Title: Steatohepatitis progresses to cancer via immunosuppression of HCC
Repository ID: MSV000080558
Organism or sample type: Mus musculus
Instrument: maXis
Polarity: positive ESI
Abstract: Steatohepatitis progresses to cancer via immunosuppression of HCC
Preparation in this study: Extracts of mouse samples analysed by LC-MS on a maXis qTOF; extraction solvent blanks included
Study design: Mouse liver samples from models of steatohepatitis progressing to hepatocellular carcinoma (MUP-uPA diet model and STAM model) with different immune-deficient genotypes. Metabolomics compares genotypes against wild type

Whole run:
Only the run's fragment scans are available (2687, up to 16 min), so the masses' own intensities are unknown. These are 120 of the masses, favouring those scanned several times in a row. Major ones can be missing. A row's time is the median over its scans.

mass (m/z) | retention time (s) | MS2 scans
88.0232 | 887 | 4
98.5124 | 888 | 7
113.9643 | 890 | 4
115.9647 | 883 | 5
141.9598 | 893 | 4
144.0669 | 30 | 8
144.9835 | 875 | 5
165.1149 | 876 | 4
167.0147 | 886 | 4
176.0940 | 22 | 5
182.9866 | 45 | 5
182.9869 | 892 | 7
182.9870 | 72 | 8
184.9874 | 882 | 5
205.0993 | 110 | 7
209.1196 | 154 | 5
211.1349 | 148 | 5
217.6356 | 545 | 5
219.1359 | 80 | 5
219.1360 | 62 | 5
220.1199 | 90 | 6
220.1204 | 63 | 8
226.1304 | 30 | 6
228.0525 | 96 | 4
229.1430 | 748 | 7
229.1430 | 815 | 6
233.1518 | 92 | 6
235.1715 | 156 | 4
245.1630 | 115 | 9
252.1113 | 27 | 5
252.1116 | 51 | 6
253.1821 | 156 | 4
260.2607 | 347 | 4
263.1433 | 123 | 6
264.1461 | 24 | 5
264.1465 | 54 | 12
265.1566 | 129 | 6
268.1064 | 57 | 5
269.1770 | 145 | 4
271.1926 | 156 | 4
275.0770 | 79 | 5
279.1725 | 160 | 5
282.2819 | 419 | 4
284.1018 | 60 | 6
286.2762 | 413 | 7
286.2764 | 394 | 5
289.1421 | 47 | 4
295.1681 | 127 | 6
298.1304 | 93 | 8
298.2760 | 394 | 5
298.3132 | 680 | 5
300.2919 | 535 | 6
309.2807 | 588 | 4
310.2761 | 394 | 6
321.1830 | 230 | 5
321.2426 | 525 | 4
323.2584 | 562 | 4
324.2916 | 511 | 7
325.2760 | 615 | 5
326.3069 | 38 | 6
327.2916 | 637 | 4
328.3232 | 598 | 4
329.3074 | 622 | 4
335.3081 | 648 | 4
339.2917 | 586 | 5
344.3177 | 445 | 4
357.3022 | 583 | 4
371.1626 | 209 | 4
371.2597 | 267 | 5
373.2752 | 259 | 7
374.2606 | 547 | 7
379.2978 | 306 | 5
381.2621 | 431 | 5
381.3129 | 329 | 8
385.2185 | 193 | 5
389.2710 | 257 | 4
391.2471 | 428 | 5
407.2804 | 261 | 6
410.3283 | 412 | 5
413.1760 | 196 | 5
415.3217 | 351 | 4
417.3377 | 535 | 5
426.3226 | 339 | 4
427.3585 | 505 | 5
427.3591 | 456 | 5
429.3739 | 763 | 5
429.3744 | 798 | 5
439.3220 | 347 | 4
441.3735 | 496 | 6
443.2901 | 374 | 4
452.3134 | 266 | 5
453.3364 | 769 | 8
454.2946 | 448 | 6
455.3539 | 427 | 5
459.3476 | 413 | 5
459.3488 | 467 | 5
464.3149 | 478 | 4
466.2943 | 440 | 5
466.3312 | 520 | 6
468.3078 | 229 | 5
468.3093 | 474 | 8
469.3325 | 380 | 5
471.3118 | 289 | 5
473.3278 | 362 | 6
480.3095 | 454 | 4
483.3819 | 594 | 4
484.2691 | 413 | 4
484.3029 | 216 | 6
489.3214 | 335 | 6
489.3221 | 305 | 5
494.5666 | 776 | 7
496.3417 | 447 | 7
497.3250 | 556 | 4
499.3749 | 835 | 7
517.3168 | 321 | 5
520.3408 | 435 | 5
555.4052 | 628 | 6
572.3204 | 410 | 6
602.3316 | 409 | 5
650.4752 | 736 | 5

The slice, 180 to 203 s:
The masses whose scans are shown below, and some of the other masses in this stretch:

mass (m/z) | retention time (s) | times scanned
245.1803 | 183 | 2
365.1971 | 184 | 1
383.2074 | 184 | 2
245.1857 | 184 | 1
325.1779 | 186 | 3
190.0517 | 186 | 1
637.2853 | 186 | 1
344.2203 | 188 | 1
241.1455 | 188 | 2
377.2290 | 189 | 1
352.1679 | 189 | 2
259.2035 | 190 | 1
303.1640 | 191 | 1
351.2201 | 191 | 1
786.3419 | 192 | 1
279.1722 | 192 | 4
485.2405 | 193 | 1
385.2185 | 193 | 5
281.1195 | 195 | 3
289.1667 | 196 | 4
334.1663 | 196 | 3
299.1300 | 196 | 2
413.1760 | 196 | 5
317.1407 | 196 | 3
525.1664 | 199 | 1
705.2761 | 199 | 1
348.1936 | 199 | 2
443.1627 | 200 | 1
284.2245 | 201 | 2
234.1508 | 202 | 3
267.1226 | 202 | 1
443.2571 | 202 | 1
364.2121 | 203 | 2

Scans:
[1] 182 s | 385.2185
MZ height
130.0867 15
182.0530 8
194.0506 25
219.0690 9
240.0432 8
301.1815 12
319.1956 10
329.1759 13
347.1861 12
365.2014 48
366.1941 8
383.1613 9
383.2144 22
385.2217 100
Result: Formula: undetermined. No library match.

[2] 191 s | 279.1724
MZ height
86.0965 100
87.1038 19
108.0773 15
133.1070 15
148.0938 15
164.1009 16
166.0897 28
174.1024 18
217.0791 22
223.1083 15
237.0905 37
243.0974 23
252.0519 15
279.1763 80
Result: Mass differences fit C4H8 to 223.1083. Low-mass fragments fit 86.0965 C5H12N+. Commonly read as 86.0965 (leucine or isoleucine immonium), though other structures fit. Formula: undetermined. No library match.

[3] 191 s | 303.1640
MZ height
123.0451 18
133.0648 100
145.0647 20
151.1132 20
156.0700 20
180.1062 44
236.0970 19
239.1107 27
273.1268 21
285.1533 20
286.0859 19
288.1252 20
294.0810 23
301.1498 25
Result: Mass differences fit H2O to 285.1533. Formula: undetermined. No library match.

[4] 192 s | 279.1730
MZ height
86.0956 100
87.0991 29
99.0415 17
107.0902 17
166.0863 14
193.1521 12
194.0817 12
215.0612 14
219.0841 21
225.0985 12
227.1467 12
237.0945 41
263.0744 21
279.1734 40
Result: Composition C15H23N2O3+; not identified further. A better scan would help confirm this.

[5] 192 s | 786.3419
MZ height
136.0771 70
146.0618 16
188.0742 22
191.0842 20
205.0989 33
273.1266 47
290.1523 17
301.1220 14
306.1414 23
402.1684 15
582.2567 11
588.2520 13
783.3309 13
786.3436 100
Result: Low-mass fragments fit 136.0771 C8H10NO+. Commonly read as 136.0771 (tyrosine immonium), though other structures fit. Formula: undetermined. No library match.

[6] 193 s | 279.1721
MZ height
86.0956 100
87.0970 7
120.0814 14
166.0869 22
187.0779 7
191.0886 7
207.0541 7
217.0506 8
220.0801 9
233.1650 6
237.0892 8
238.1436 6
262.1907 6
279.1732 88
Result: Ion C15H23N2O3+, likely [M+H]+ of C15H22N2O3; structure open. (p = 0.87).
Ranked candidates for C15H22N2O3 [M+H]+: H-Leu-Phe-OH, CC(C)CC(N)C(=O)NC(Cc1ccccc1)C(=O)O (0.14); H-Ile-Phe, CCC(C)C(N)C(=O)NC(Cc1ccccc1)C(=O)O (0.05); other (0.81)
Fragment ions: 279.1732 C15H23N2O3+ (precursor); 238.1436 C13H20NO3+ (loss of C2H3N); 233.1650 C14H21N2O+ (loss of CH2O2); 166.0869 C9H12NO2+; 120.0814 C8H10N+; 86.0956 C5H12N+

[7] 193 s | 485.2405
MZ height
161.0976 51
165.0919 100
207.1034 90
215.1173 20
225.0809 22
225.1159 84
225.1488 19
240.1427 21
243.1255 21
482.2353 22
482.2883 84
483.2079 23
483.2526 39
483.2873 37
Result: Formula: undetermined. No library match.

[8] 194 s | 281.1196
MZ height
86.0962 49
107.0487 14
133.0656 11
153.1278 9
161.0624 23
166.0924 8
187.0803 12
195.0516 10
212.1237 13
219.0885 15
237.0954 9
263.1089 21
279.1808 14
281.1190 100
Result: Mass differences fit H2O to 263.1089. Low-mass fragments fit 86.0962 C5H12N+. Commonly read as 86.0962 (leucine or isoleucine immonium), though other structures fit. Formula: undetermined. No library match.

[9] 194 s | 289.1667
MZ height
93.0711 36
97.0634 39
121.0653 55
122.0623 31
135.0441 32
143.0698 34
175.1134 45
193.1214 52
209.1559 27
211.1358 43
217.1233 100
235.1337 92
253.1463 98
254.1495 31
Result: Ion C14H25O6+, likely [M+H]+ of C14H24O6; structure open. A better scan would help confirm this. (p = 0.75).
Ranked candidates for C14H24O6 [M+H]+: 3,10-dihydroxy-4,9-dimethyldodec-6-enedioic acid, CC(CC=CCC(C)C(O)CC(=O)O)C(O)CC(=O)O (0.25); other (0.75)
Fragment ions: 253.1463 C14H21O4+ (loss of 2 H2O); 235.1337 C14H19O3+ (loss of 3 H2O); 217.1233 C14H17O2+; 209.1559 C13H21O2+ (loss of CH4O4); 193.1214 C12H17O2+; 175.1134 C12H15O+; 143.0698 C7H11O3+; 135.0441 C8H7O2+; 121.0653 C8H9O+; 93.0711 C7H9+

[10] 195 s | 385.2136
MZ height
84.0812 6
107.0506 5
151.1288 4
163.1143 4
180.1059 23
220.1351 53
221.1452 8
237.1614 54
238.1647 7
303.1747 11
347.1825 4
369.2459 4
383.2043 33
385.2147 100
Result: Best ion formula, uncertain: C22H29N2O4+. (p = 0.61).
Fragment ions: 385.2147 C22H29N2O4+ (precursor); 237.1614 C13H21N2O2+; 220.1351 C13H18NO2+; 107.0506 C7H7O+; 84.0812 C5H10N+

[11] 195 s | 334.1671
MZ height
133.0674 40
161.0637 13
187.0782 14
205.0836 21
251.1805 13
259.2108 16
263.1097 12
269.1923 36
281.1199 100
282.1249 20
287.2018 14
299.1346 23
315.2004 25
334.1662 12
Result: Best ion formula, uncertain: C18H24NO5+. A better scan would help confirm this.

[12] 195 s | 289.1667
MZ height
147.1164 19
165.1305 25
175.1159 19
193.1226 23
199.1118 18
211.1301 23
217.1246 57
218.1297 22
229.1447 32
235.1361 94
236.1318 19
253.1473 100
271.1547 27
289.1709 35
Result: Composition C14H25O6+; not identified further. A better scan would help confirm this.

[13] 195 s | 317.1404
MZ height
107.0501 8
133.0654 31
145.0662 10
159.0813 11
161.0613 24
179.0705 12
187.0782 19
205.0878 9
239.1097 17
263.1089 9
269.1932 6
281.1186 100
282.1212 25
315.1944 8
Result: Ion C18H21O5+, likely [M+H]+ of C18H20O5; structure open. (p = 0.96).
Fragment ions: 281.1186 C18H17O3+ (loss of 2 H2O); 263.1089 C18H15O2+ (loss of 3 H2O); 239.1097 C16H15O2+ (loss of C2H6O3); 205.0878 C12H13O3+; 179.0705 C10H11O3+; 161.0613 C10H9O2+; 159.0813 C11H11O+; 145.0662 C10H9O+; 133.0654 C9H9O+; 107.0501 C7H7O+

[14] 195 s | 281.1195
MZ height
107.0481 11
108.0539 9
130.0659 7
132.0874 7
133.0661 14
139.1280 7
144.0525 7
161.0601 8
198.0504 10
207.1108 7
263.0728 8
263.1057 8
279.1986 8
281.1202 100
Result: Composition C18H17O3+; not identified further. A better scan would help confirm this.

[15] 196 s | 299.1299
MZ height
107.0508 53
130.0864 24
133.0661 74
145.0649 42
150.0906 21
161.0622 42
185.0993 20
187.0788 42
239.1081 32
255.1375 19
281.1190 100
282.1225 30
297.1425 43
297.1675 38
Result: Appears at about the same time as scan 13, and together they fit one molecule, C18H20O5, as [M+H]+ there and [M+H-H2O]+ here. From this scan alone: [M+H]+ of C18H18O4; best candidate, uncertain: Enterolactone, O=C1OCC(Cc2cccc(O)c2)C1Cc1cccc(O)c1.

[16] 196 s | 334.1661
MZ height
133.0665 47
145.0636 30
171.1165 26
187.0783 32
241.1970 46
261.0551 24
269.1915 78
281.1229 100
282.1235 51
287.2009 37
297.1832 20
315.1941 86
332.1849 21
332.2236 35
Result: Comes out with scan 13, and the two masses fit one molecule, C18H20O5, as [M+H]+ there and [M+NH4]+ here. That would make the ion C18H24NO5+.

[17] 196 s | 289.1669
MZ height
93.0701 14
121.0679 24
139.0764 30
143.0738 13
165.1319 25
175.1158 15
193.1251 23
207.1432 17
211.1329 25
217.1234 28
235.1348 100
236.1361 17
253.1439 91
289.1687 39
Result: Ion C14H25O6+, likely [M+H]+ of C14H24O6; structure open. A better scan would help confirm this. (p = 0.77).
Ranked candidates for C14H24O6 [M+H]+: 3,10-dihydroxy-4,9-dimethyldodec-6-enedioic acid, CC(CC=CCC(C)C(O)CC(=O)O)C(O)CC(=O)O (0.25); other (0.75)
Fragment ions: 289.1687 C14H25O6+ (precursor); 253.1439 C14H21O4+ (loss of 2 H2O); 235.1348 C14H19O3+ (loss of 3 H2O); 217.1234 C14H17O2+; 211.1329 C12H19O3+ (loss of C2H6O3); 139.0764 C8H11O2+; 93.0701 C7H9+

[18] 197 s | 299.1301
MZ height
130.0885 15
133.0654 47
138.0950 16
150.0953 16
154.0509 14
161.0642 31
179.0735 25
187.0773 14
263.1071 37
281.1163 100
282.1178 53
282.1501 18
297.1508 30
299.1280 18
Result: Appears at about the same time as scan 13, and the two masses fit one molecule, C18H20O5, as [M+H]+ there and [M+H-H2O]+ here. So this ion is probably C18H19O4+.

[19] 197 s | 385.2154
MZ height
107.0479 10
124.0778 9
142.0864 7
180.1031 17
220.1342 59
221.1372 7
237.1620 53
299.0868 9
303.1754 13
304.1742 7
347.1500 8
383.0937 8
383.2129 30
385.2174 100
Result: Best ion formula, uncertain: C22H29N2O4+. A better scan would help confirm this. (p = 0.85).
Fragment ions: 237.1620 C13H21N2O2+; 220.1342 C13H18NO2+; 180.1031 C10H14NO2+; 142.0864 C7H12NO2+

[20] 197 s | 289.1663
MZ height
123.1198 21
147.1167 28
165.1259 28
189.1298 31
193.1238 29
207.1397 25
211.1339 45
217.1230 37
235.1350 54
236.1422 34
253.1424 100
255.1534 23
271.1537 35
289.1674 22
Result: Best ion formula, uncertain: C14H25O6+. (p = 0.60).
Fragment ions: 289.1674 C14H25O6+ (precursor); 271.1537 C14H23O5+ (loss of H2O); 253.1424 C14H21O4+ (loss of 2 H2O); 235.1350 C14H19O3+ (loss of 3 H2O); 217.1230 C14H17O2+; 211.1339 C12H19O3+ (loss of C2H6O3); 207.1397 C13H19O2+; 193.1238 C12H17O2+; 189.1298 C13H17O+; 147.1167 C11H15+

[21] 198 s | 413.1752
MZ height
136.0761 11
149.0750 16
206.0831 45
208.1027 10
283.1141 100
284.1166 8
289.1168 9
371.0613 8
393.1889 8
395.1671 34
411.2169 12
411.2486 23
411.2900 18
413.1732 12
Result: Ion C19H29N2O6S+, likely [M+H]+ of C19H28N2O6S; structure open. A better scan would help confirm this. (p = 0.91).
Ranked candidates for C19H28N2O6S [M+H]+: CC(C)(CO)C(O)C(=O)NCCC(=O)NCCSC(=O)Cc1ccc(O)cc1 (in silico) (0.17); other (0.83)
Fragment ions: 413.1732 C19H29N2O6S+ (precursor); 395.1671 C19H27N2O5S+ (loss of H2O); 289.1168 C15H17N2O4+; 208.1027 C8H18NO3S+; 206.0831 C11H12NO3+; 149.0750 C5H13N2OS+; 136.0761 C8H10NO+

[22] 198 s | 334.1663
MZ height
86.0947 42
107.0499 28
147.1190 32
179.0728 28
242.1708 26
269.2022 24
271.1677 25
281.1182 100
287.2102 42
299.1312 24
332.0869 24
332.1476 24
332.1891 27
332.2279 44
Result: Appears at about the same time as scan 13, and the two masses fit one molecule, C18H20O5, as [M+H]+ there and [M+NH4]+ here. That would make the ion C18H24NO5+.

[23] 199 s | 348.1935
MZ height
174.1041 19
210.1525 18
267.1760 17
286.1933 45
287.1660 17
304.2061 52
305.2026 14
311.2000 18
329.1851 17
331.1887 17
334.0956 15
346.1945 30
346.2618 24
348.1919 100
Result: Mass differences fit CO2 to 304.2061. Formula: undetermined. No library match.

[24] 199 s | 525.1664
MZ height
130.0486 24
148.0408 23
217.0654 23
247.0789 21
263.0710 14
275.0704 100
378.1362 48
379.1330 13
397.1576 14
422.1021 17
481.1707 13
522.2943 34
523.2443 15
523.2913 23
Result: Formula: undetermined. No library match.

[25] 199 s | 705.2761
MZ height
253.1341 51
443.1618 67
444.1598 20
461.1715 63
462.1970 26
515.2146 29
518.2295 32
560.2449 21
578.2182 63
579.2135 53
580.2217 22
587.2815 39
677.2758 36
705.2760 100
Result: Formula: undetermined. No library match.

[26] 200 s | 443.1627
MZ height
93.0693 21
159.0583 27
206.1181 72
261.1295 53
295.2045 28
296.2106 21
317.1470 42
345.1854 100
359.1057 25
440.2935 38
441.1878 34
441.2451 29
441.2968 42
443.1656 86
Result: Mass differences fit H3PO4 to 345.1854. Formula: undetermined. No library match.

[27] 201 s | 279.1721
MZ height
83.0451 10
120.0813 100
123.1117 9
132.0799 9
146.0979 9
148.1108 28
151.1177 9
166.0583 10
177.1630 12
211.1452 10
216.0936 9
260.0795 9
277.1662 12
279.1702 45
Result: [M+H]+ of C15H22N2O3; a weak lead is Phenylalanylisoleucine, CCC(C)C(NC(=O)C(N)Cc1ccccc1)C(=O)O or something close to it. A better scan would help confirm this. (p = 0.53).
Fragment ions: 279.1702 C15H23N2O3+ (precursor); 211.1452 C11H19N2O2+ (loss of C4H4O); 177.1630 C13H21+; 146.0979 C10H12N+; 132.0799 C9H10N+; 120.0813 C8H10N+

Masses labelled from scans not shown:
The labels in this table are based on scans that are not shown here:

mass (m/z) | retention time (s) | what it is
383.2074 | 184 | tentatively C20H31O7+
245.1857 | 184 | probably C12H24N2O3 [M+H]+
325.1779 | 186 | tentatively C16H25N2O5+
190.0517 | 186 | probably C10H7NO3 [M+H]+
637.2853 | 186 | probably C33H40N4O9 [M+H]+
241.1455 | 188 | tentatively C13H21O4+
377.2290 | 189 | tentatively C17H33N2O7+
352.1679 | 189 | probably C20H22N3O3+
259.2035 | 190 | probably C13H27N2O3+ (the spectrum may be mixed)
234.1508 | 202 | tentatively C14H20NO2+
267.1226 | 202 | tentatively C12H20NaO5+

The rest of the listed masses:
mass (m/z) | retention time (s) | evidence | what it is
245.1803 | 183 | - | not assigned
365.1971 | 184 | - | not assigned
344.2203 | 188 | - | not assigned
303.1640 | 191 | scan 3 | not assigned
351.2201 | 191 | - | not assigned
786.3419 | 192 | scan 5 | not assigned
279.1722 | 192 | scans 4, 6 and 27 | tentatively Phenylalanylisoleucine or an isomer, C15H22N2O3 [M+H]+
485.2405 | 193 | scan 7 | not assigned
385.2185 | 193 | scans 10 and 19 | tentatively C22H29N2O4+
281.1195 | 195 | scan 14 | probably C18H17O3+
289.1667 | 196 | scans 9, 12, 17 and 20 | probably C14H24O6 [M+H]+
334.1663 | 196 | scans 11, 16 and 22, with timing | probably [M+NH4]+ of the molecule that gives 317.1407 (C18H20O5)
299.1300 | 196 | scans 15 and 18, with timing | tentatively Enterolactone, C18H18O4 [M+H]+, though it may just be [M+H-H2O]+ of the molecule that gives 317.1407 (C18H20O5)
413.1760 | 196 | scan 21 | probably C19H28N2O6S [M+H]+
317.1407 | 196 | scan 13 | probably C18H20O5 [M+H]+
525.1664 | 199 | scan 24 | not assigned
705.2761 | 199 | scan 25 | not assigned
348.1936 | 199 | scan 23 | not assigned
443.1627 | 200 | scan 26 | not assigned
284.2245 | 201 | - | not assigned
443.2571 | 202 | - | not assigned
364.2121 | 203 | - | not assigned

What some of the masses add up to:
- At 196 s, 2 masses probably come from one molecule, C18H20O5: 317.1407 [M+H]+ and 334.1663 [M+NH4]+.